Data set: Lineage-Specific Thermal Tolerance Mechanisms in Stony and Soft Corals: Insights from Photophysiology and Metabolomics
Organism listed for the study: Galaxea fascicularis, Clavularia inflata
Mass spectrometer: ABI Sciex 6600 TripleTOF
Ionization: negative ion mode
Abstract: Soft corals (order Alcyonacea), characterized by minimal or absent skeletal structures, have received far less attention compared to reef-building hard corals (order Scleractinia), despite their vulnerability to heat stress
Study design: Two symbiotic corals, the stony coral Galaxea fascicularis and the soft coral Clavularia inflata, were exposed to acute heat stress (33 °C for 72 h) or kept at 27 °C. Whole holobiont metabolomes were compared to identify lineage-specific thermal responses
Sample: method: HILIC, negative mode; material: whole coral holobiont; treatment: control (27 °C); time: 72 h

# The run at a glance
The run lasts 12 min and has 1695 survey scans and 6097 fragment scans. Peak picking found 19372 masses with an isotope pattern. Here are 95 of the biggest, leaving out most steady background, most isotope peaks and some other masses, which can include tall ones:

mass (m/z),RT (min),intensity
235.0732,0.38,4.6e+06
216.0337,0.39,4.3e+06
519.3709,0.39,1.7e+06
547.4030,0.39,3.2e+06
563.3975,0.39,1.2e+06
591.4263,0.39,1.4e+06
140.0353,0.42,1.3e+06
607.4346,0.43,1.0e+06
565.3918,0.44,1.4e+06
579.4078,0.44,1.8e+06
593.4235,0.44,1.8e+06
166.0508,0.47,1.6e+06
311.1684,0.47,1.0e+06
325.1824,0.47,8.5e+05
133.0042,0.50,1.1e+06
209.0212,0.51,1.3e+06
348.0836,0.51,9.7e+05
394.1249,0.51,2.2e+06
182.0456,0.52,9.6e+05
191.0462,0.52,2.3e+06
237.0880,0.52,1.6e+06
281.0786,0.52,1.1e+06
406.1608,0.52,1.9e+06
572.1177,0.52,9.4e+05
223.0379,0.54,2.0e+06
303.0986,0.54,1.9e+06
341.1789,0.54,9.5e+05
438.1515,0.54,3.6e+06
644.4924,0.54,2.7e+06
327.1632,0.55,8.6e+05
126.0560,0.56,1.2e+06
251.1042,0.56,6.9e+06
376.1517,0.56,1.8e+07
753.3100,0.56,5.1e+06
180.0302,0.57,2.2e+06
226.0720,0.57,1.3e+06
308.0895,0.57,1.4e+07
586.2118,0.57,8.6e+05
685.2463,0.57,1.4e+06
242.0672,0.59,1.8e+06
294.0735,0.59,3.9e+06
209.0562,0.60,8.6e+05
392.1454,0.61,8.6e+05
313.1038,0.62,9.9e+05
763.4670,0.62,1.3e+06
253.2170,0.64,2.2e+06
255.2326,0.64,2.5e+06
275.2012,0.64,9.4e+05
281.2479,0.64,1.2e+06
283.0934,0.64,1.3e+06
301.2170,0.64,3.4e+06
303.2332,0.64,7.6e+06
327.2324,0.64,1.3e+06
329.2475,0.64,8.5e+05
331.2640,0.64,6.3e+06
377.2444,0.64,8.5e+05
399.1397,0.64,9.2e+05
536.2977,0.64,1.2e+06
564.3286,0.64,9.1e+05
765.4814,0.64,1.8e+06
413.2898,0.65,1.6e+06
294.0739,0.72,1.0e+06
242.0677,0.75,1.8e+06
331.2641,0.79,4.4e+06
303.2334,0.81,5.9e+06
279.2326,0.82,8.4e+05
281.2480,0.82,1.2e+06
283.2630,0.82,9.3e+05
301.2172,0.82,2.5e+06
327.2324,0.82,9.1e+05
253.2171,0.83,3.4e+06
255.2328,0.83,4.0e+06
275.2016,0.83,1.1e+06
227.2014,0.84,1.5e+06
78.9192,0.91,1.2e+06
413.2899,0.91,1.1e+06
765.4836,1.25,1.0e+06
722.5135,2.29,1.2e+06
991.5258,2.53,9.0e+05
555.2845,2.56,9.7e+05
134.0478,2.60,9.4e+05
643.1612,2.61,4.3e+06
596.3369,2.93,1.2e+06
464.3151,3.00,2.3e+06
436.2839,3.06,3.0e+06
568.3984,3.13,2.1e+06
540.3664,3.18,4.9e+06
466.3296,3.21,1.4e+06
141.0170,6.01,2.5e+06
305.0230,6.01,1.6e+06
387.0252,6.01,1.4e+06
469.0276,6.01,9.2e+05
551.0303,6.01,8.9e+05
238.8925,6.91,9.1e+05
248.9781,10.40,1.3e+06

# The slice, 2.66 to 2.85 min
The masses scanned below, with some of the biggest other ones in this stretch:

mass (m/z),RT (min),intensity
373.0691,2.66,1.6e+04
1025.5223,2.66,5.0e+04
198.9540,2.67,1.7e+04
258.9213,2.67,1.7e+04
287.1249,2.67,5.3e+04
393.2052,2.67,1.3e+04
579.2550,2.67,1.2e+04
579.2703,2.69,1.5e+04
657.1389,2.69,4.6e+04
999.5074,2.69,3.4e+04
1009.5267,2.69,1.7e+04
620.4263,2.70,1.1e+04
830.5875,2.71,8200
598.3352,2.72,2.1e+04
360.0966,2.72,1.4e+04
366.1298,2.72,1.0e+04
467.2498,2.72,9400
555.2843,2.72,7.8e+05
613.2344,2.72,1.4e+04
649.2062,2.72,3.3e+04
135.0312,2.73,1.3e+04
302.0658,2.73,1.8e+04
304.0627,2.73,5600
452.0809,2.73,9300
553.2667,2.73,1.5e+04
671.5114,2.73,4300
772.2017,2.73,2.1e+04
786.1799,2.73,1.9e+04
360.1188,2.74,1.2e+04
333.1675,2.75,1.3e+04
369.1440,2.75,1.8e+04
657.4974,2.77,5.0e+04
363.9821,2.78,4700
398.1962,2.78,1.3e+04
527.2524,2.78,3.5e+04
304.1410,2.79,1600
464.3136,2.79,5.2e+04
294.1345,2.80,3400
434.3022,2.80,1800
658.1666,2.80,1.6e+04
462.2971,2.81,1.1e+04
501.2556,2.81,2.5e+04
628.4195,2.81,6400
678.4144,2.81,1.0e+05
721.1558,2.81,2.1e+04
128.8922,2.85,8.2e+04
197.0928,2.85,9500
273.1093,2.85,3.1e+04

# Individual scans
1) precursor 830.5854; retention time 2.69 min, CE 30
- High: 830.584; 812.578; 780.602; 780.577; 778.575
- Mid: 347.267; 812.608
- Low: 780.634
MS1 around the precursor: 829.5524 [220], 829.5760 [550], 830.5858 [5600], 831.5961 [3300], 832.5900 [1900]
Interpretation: Neutral losses: H2O to 812.578. Ion formula probably C45H83NO10P-. What was isolated is the M+2 isotope of that ion.

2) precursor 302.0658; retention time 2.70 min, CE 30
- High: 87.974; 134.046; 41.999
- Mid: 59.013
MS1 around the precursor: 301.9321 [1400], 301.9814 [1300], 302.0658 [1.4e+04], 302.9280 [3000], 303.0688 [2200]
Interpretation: Peaks explained: 59.013 C2H3O2-, 41.999 CNO-. Ion formula probably C10H13ClN5O4-. Estimated probability 0.53.

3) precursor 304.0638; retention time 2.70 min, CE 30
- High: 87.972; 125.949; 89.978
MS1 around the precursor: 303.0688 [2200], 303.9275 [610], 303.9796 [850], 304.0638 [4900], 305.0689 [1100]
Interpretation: Likely inorganic or metal-containing ion. A better scan would help confirm this. Estimated probability 0.78.

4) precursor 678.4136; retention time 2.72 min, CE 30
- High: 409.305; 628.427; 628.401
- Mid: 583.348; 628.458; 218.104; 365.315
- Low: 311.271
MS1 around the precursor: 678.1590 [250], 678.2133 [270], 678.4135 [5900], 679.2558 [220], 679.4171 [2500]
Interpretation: Fragment formulas: 628.427 C37H58NO7-, 628.401 C34H59ClNO7-, 218.104 C9H16NO5-. Tentatively CCC=CCC=CCC=CCC=CCC=CCC=CCC=CCCCCCC(=O)OCC(O)COC(OCC[N+](C)(C)C)C(=O)[O-] or a related isomer (C38H61NO7, [M+Cl]-). Estimated probability 0.63.

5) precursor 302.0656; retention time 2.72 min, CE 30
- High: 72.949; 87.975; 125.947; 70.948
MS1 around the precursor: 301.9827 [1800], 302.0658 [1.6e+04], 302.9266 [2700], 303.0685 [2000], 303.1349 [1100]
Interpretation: Composition C10H13ClN5O4-; not identified further. Another ion of the same compound would help confirm this. Some main peaks are unassigned, so the spectrum may be mixed.

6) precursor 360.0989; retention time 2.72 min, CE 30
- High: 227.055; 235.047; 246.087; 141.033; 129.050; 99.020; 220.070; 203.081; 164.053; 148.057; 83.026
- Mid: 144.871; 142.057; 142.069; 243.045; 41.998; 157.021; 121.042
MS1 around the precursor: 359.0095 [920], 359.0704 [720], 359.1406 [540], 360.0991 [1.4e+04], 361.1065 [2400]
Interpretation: By mass alone: 83.026 C3H3N2O-. Tentative formulas, best first: C17H18N3O4S- 0.11. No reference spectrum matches.

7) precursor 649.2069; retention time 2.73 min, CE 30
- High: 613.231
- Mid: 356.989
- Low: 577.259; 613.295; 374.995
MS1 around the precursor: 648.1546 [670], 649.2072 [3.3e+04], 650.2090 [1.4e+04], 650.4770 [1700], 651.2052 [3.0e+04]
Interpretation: Neutral losses: HCl to 613.231. Tentative formulas, best first: C32H39Cl2N2O8- 0.12. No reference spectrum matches.

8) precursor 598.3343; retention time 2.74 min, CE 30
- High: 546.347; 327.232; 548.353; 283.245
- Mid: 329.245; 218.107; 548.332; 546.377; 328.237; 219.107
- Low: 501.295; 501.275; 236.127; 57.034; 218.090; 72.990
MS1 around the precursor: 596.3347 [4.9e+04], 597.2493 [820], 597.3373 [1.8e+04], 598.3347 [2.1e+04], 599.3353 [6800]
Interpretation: Tentative formulas, best first: C31H52NO8S- 0.11. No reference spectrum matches.

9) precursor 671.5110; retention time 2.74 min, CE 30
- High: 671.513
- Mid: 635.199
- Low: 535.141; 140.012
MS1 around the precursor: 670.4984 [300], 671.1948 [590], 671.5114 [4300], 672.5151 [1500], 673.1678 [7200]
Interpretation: Ion formula probably C37H72N2O6P-.

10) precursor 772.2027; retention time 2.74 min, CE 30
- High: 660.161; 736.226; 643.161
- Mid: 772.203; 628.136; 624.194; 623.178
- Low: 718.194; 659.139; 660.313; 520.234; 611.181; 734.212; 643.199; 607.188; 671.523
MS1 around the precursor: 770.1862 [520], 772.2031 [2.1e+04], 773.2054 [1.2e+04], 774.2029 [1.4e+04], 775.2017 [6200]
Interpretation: Neutral losses: HCl to 736.226, C5H7NO3 to 643.161. No confident formula. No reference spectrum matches.

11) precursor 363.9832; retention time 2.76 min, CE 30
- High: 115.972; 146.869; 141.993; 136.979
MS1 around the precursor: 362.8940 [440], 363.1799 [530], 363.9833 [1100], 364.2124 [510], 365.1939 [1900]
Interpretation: Likely inorganic or metal-containing ion. A better scan would help confirm this. Estimated probability 0.77. The spectrum may be mixed.

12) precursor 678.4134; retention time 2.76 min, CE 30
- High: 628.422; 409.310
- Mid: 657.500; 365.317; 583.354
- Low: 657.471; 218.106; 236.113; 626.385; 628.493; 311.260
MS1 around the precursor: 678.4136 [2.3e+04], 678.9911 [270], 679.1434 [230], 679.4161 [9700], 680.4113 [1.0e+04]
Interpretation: Fragment formulas: 628.422 C37H58NO7-, 583.354 C36H52ClO4-. Tentatively CCC=CCC=CCC=CCC=CCC=CCC=CCC=CCCCCCC(=O)OCC(O)COC(OCC[N+](C)(C)C)C(=O)[O-] or a related isomer (C38H61NO7, [M+Cl]-). Estimated probability 0.66.

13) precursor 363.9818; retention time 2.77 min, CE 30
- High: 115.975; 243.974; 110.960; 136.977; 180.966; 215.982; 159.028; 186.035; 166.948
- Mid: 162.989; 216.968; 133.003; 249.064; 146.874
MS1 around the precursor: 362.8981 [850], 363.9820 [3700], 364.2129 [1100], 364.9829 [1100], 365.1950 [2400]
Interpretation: Likely inorganic or metal-containing ion. A better scan would help confirm this. Estimated probability 0.78.

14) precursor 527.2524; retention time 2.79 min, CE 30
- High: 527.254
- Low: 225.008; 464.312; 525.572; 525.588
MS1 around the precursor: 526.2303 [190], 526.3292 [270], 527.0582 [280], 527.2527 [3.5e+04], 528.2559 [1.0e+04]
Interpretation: Tentatively the lipid SQMG 14:0 (C23H44O11S, [M-H]-).

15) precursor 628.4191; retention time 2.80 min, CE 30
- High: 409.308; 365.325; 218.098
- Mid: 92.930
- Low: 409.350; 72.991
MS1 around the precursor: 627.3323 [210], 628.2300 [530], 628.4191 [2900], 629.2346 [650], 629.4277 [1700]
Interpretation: Appears at about the same time as scan 12, which has this ion among its fragments, so it may be a piece broken off in the ion source. Without that clue: Tentative formulas, best first: C37H58NO7- 0.63. If right, neutral C37H59NO7, [M-H]-. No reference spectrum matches.

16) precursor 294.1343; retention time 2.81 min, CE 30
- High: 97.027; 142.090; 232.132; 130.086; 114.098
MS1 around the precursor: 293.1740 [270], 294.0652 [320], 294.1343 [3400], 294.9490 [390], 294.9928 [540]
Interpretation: Ion formula probably C15H20NO5-. A better scan would help confirm this. Some main peaks are unassigned, so the spectrum may be mixed.

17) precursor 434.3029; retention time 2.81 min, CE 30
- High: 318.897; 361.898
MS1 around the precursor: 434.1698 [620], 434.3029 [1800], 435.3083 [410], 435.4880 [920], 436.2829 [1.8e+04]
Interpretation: Ion formula probably C22H45NO5P-. Another ion of the same compound would help confirm this. Some main peaks are unassigned, so the spectrum may be mixed.

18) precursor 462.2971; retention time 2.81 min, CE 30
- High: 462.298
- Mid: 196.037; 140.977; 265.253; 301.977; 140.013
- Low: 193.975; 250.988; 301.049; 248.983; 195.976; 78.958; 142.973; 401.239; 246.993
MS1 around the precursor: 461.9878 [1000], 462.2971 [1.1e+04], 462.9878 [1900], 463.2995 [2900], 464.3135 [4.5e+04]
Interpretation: Assigned ions: 265.253 C18H33O-, 196.037 C5H11NO5P-, 78.958 O3P-. Ion formula probably C23H45NO6P-.

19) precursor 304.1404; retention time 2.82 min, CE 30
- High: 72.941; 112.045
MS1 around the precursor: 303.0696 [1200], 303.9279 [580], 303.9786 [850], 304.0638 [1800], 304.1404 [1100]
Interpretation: Composition C13H23N2O4S-; not identified further. What was isolated is the M+1 isotope of that ion. The spectrum may be mixed.

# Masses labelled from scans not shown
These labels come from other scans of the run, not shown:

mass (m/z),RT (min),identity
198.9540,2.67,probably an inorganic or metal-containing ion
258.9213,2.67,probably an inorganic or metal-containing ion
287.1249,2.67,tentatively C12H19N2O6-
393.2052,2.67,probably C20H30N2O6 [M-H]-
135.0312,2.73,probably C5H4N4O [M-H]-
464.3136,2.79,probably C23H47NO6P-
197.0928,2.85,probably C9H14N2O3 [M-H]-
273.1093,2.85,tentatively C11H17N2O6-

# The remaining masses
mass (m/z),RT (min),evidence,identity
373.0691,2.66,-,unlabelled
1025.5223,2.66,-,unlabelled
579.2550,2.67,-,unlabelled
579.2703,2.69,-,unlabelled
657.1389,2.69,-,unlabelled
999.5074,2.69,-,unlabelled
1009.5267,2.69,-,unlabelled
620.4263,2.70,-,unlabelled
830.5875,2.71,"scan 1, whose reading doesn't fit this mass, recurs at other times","unlabelled (perhaps background, or a peak's tail)"
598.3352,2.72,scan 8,unlabelled
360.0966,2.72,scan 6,unlabelled
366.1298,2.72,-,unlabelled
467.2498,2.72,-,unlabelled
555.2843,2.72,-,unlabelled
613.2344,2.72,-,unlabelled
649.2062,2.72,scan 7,unlabelled
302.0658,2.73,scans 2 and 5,tentatively C10H13ClN5O4-
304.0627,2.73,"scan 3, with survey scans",probably an isotope peak of 302.0658
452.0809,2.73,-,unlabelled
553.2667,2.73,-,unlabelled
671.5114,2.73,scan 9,tentatively C37H72N2O6P-
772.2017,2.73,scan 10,unlabelled
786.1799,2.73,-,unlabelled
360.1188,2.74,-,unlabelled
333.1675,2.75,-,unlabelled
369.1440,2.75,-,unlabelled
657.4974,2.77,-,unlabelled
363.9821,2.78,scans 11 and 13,probably an inorganic or metal-containing ion
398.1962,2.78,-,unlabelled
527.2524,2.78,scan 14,"tentatively SQMG 14:0, C23H44O11S [M-H]-"
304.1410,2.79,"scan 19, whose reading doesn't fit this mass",unlabelled
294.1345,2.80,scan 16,tentatively C15H20NO5- (the spectrum may be mixed)
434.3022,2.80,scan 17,tentatively C22H45NO5P- (the spectrum may be mixed)
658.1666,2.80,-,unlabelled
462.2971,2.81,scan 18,tentatively C23H45NO6P-
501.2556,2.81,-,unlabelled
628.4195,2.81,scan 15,unlabelled
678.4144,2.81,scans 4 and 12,"tentatively CCC=CCC=CCC=CCC=CCC=CCC=CCC=CCCCCCC(=O)OCC(O)COC(OCC[N+](C)(C)C)C(=O)[O-] or an isomer, C38H61NO7 [M+Cl]-"
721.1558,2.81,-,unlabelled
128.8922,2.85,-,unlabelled